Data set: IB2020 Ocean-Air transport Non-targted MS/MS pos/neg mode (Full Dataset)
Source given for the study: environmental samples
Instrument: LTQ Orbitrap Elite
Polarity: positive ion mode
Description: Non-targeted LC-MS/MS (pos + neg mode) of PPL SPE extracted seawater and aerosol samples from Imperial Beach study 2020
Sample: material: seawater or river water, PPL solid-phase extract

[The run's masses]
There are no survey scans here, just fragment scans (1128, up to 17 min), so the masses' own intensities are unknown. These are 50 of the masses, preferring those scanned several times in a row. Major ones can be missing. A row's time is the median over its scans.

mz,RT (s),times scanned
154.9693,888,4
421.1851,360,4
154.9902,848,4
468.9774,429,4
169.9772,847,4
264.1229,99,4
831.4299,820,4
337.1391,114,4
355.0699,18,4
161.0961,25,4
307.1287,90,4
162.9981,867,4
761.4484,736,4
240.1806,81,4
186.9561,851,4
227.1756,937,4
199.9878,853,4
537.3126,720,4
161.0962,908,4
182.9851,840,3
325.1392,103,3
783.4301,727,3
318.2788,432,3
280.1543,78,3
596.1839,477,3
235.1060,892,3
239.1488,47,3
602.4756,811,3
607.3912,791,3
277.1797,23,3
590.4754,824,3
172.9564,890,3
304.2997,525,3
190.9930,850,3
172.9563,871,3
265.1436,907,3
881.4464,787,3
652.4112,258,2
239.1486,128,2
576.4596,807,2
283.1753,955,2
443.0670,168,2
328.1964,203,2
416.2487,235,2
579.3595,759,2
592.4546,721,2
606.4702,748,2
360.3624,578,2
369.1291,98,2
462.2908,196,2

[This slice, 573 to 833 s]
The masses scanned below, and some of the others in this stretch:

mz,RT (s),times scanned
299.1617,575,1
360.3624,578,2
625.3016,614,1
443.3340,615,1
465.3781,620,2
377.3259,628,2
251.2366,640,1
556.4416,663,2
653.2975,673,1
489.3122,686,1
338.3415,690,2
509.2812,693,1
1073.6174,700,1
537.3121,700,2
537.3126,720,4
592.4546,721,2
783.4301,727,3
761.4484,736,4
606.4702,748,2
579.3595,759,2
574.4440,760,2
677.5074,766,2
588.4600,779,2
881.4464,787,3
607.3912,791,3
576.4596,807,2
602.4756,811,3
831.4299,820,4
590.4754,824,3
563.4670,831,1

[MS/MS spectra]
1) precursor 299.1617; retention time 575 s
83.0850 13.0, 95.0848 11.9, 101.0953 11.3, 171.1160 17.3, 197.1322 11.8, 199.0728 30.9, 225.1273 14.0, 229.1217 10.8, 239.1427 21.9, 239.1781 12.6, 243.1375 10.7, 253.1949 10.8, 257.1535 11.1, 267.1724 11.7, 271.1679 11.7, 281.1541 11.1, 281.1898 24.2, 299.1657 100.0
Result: Ion formula C17H24NaO3+; adduct and structure open. This ion alone may not settle the call. Confidence 0.94.
Peak assignments:
- m/z 83.0850 C6H11+
- m/z 95.0848 C7H11+
- m/z 101.0953 C6H13O+
- m/z 171.1160 C13H15+
- m/z 197.1322 C15H17+
- m/z 199.0728 C11H12NaO2+
- m/z 225.1273 C16H17O+
- m/z 229.1217 C15H17O2+
- m/z 239.1427 C17H19O+
- m/z 243.1375 C16H19O2+

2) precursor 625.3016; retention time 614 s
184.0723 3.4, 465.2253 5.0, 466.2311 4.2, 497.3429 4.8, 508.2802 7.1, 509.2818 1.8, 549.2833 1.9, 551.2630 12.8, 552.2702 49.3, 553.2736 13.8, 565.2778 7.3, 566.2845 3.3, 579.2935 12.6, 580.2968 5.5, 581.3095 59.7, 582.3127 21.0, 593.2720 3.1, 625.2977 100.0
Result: Ion formula C36H41N4O6+; adduct and structure open. Confidence 0.96. Likely class: Tetrapyrroles and derivatives.
Peak assignments:
- m/z 466.2311 C26H32N3O5+
- m/z 551.2630 C33H35N4O4+ (loss of C3H6O2)
- m/z 552.2702 C33H36N4O4+•
- m/z 565.2778 C34H37N4O4+ (loss of C2H4O2)
- m/z 579.2935 C35H39N4O4+ (loss of CH2O2)
- m/z 581.3095 C35H41N4O4+ (loss of CO2)
- m/z 593.2720 C35H37N4O5+ (loss of CH4O)
- m/z 625.2977 C36H41N4O6+ precursor
Possible structures for C36H40N4O6 [M+H]+ (probability):
- C=Cc1c(C)c2cc3nc(c(CC(=O)OC)c4nc(cc5[nH]c(cc1[nH]2)c(C)c5CC)C(C)=C4C(=O)O)C(CCC(=O)OC)C3C (40%)
- C=Cc1c2[nH]c(c1C)C=c1[nH]c(c(C)c1CC(=O)O)=Cc1[nH]c(c(CCC(=O)OC)c1C)C=c1[nH]c(c(C)c1CCC(=O)OC)=C2 (in silico) (3%)
- none of these (57%)

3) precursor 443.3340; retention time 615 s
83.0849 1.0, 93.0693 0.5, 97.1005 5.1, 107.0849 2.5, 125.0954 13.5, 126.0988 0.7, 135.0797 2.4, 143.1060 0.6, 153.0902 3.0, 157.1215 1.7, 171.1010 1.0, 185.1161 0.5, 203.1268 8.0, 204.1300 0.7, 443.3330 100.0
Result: Ion C23H48NaO6+, likely [M+Na]+ of C23H48O6; structure open. This ion alone may not settle the call. Confidence 0.90.
Peak assignments:
- m/z 83.0849 C6H11+
- m/z 97.1005 C7H13+
- m/z 107.0849 C8H11+
- m/z 125.0954 C8H13O+
- m/z 135.0797 C9H11O+
- m/z 143.1060 C8H15O2+
- m/z 153.0902 C9H13O2+
- m/z 157.1215 C9H17O2+
- m/z 171.1010 C9H15O3+
- m/z 203.1268 C10H19O4+
- m/z 443.3330 C23H48NaO6+ precursor

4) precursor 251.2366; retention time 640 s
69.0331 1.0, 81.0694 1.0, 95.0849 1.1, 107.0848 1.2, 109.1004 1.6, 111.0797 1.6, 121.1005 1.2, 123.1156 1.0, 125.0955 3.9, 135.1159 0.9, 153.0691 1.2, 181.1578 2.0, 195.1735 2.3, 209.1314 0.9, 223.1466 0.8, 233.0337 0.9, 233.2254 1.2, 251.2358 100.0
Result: Ion formula C17H31O+; adduct and structure open. Confidence 1.00.
Peak assignments:
- m/z 69.0331 C4H5O+
- m/z 81.0694 C6H9+
- m/z 95.0849 C7H11+
- m/z 107.0848 C8H11+
- m/z 109.1004 C8H13+
- m/z 111.0797 C7H11O+
- m/z 121.1005 C9H13+
- m/z 123.1156 C9H15+
- m/z 125.0955 C8H13O+
- m/z 135.1159 C10H15+
- m/z 181.1578 C12H21O+ (loss of C5H10)
- m/z 195.1735 C13H23O+ (loss of C4H8)
- m/z 233.2254 C17H29+ (loss of H2O)
- m/z 251.2358 C17H31O+ precursor

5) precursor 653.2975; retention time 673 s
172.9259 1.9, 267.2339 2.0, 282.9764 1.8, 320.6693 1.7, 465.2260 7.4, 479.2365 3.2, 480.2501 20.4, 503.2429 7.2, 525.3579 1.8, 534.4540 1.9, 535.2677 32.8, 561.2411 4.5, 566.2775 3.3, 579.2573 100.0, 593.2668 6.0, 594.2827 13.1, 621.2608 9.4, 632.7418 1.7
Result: Ion C37H41N4O7+, likely [M+H]+ of C37H40N4O7; structure open. Confidence 0.95. Likely class: Tetrapyrroles and derivatives.
Peak assignments:
- m/z 503.2429 C32H31N4O2+
- m/z 579.2573 C34H35N4O5+ (loss of C3H6O2)
Possible structures for C37H40N4O7 [M+H]+ (probability):
- C=Cc1c(C)c2cc3nc(c4c5nc(cc6[nH]c(cc1[nH]2)c(C)c6CC)C(C)=C5C(=O)OC4(OC)C(=O)OC)C(CCC(=O)OC)C3C (30%)
- C=Cc1c2[nH]c(c1C)C=C1N=C(C(=C(O)C(=O)OC)C3=NC(=CC4=NC(=C2)C(C)=C4CC)C(C)=C3C(=O)OC)C(CCC(=O)OC)C1C (24%)
- CCC1=C(C=O)c2cc3[nH]c(cc4nc(c5c6[nH]c(cc1n2)c(C)c6C(=O)C5(OC)C(=O)OC)C(CCC(=O)OC)C4C)c(C)c3CC (in silico) (3%)
- none of these (43%)

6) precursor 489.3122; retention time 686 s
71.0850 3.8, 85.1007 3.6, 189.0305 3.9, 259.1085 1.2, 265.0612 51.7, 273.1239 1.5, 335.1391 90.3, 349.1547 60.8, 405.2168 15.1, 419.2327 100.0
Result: Ion C29H46O4P+, likely [M+H]+ of C29H45O4P; structure open. Confidence 0.93. Likely class: Organic phosphoric acids and derivatives.
Peak assignments:
- m/z 265.0612 C13H14O4P+
- m/z 335.1391 C18H24O4P+
- m/z 349.1547 C19H26O4P+
- m/z 405.2168 C23H34O4P+ (loss of C6H12)
- m/z 419.2327 C24H36O4P+ (loss of C5H10)

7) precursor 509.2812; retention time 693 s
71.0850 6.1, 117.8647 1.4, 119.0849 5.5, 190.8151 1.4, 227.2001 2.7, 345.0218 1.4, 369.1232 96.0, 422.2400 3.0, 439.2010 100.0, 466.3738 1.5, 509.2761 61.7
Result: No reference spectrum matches. Candidate ion formulas, none certain: C31H42O4P+ 0.62. If right, neutral C31H41O4P, [M+H]+. Under C31H42O4P+: fragment formulas: 439.2010 C26H32O4P+, 369.1232 C21H22O4P+, 119.0849 C9H11+, 71.0850 C5H11+.

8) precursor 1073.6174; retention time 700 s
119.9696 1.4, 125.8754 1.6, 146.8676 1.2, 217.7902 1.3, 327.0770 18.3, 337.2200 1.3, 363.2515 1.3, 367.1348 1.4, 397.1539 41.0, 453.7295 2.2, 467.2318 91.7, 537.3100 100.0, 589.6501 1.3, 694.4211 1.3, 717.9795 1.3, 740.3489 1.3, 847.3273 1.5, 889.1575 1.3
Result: Ion C66H91O8P2+, likely [2M+H]+ of C33H45O4P; structure open. This ion alone may not settle the call. Confidence 0.74.
Peak assignments:
- m/z 327.0770 C18H16O4P+
- m/z 397.1539 C23H26O4P+
- m/z 467.2318 C28H36O4P+

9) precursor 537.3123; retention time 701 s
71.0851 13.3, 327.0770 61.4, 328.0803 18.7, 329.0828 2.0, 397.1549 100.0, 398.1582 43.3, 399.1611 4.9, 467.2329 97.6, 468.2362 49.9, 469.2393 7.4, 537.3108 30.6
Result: Appears at about the same time as scan 8, and together they fit one molecule, C33H45O4P, as [2M+H]+ there and [M+H]+ here. [M+H]+ of C33H45O4P; a weak lead is tris[4-(2-methylbutan-2-yl)phenyl] phosphate, CCC(C)(C)c1ccc(OP(=O)(Oc2ccc(C(C)(C)CC)cc2)Oc2ccc(C(C)(C)CC)cc2)cc1 or something close to it. Confidence 0.50.
Peak assignments:
- m/z 71.0851 C5H11+
- m/z 327.0770 C18H16O4P+
- m/z 397.1549 C23H26O4P+
- m/z 467.2329 C28H36O4P+ (loss of C5H10)
- m/z 537.3108 C33H46O4P+ precursor
Possible structures for C33H45O4P [M+H]+ (probability):
- tris[4-(2-methylbutan-2-yl)phenyl] phosphate, CCC(C)(C)c1ccc(OP(=O)(Oc2ccc(C(C)(C)CC)cc2)Oc2ccc(C(C)(C)CC)cc2)cc1 (42%)
- tris[2-(2-methylbutan-2-yl)phenyl] phosphate, CCC(C)(C)c1ccccc1OP(=O)(Oc1ccccc1C(C)(C)CC)Oc1ccccc1C(C)(C)CC (10%)
- none of these (48%)

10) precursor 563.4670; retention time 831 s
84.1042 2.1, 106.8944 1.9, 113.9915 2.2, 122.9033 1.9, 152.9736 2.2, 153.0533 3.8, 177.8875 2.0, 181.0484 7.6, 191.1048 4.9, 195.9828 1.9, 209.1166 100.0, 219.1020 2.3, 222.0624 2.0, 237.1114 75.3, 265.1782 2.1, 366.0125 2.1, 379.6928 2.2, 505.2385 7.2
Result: Ion C35H63O5+, likely [M+H]+ of C35H62O5; structure open. Confidence 0.95.
Peak assignments:
- m/z 181.0484 C9H9O4+
- m/z 191.1048 C12H15O2+
- m/z 209.1166 C12H17O3+
- m/z 237.1114 C13H17O4+

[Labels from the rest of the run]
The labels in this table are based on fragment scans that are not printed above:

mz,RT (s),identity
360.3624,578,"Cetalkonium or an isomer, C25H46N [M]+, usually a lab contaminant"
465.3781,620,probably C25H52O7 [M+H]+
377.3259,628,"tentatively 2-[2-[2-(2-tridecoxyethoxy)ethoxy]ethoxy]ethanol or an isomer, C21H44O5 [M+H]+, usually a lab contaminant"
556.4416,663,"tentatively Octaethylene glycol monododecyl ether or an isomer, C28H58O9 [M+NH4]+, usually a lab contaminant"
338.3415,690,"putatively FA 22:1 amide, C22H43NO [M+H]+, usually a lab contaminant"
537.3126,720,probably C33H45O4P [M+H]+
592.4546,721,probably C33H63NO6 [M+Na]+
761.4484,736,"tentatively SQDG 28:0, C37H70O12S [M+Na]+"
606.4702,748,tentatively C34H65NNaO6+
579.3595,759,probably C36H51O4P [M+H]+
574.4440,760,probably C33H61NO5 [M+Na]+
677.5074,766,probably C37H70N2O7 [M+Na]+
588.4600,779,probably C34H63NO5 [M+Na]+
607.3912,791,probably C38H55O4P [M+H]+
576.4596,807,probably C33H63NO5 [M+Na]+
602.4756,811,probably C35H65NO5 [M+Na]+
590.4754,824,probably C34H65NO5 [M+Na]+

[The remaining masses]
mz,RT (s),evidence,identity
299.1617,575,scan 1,probably C17H24NaO3+
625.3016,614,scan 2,C36H41N4O6+
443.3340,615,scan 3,probably C23H48O6 [M+Na]+
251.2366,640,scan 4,C17H31O+
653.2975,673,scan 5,probably C37H40N4O7 [M+H]+
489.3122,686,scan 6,probably C29H45O4P [M+H]+
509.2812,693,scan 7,unlabelled
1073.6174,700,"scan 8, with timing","probably [2M+H]+ of the molecule that gives 537.3121 (tentatively tris[4-(2-methylbutan-2-yl)phenyl] phosphate or an isomer), usually a lab contaminant"
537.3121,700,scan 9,"tentatively tris[4-(2-methylbutan-2-yl)phenyl] phosphate or an isomer, C33H45O4P [M+H]+, usually a lab contaminant"
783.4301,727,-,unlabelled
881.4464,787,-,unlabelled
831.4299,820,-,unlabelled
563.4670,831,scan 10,probably C35H62O5 [M+H]+

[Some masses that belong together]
- At 700 s, 2 masses probably come from one molecule, tentatively tris[4-(2-methylbutan-2-yl)phenyl] phosphate or an isomer (C33H45O4P), usually a lab contaminant: 537.3121 [M+H]+ and 1073.6174 [2M+H]+.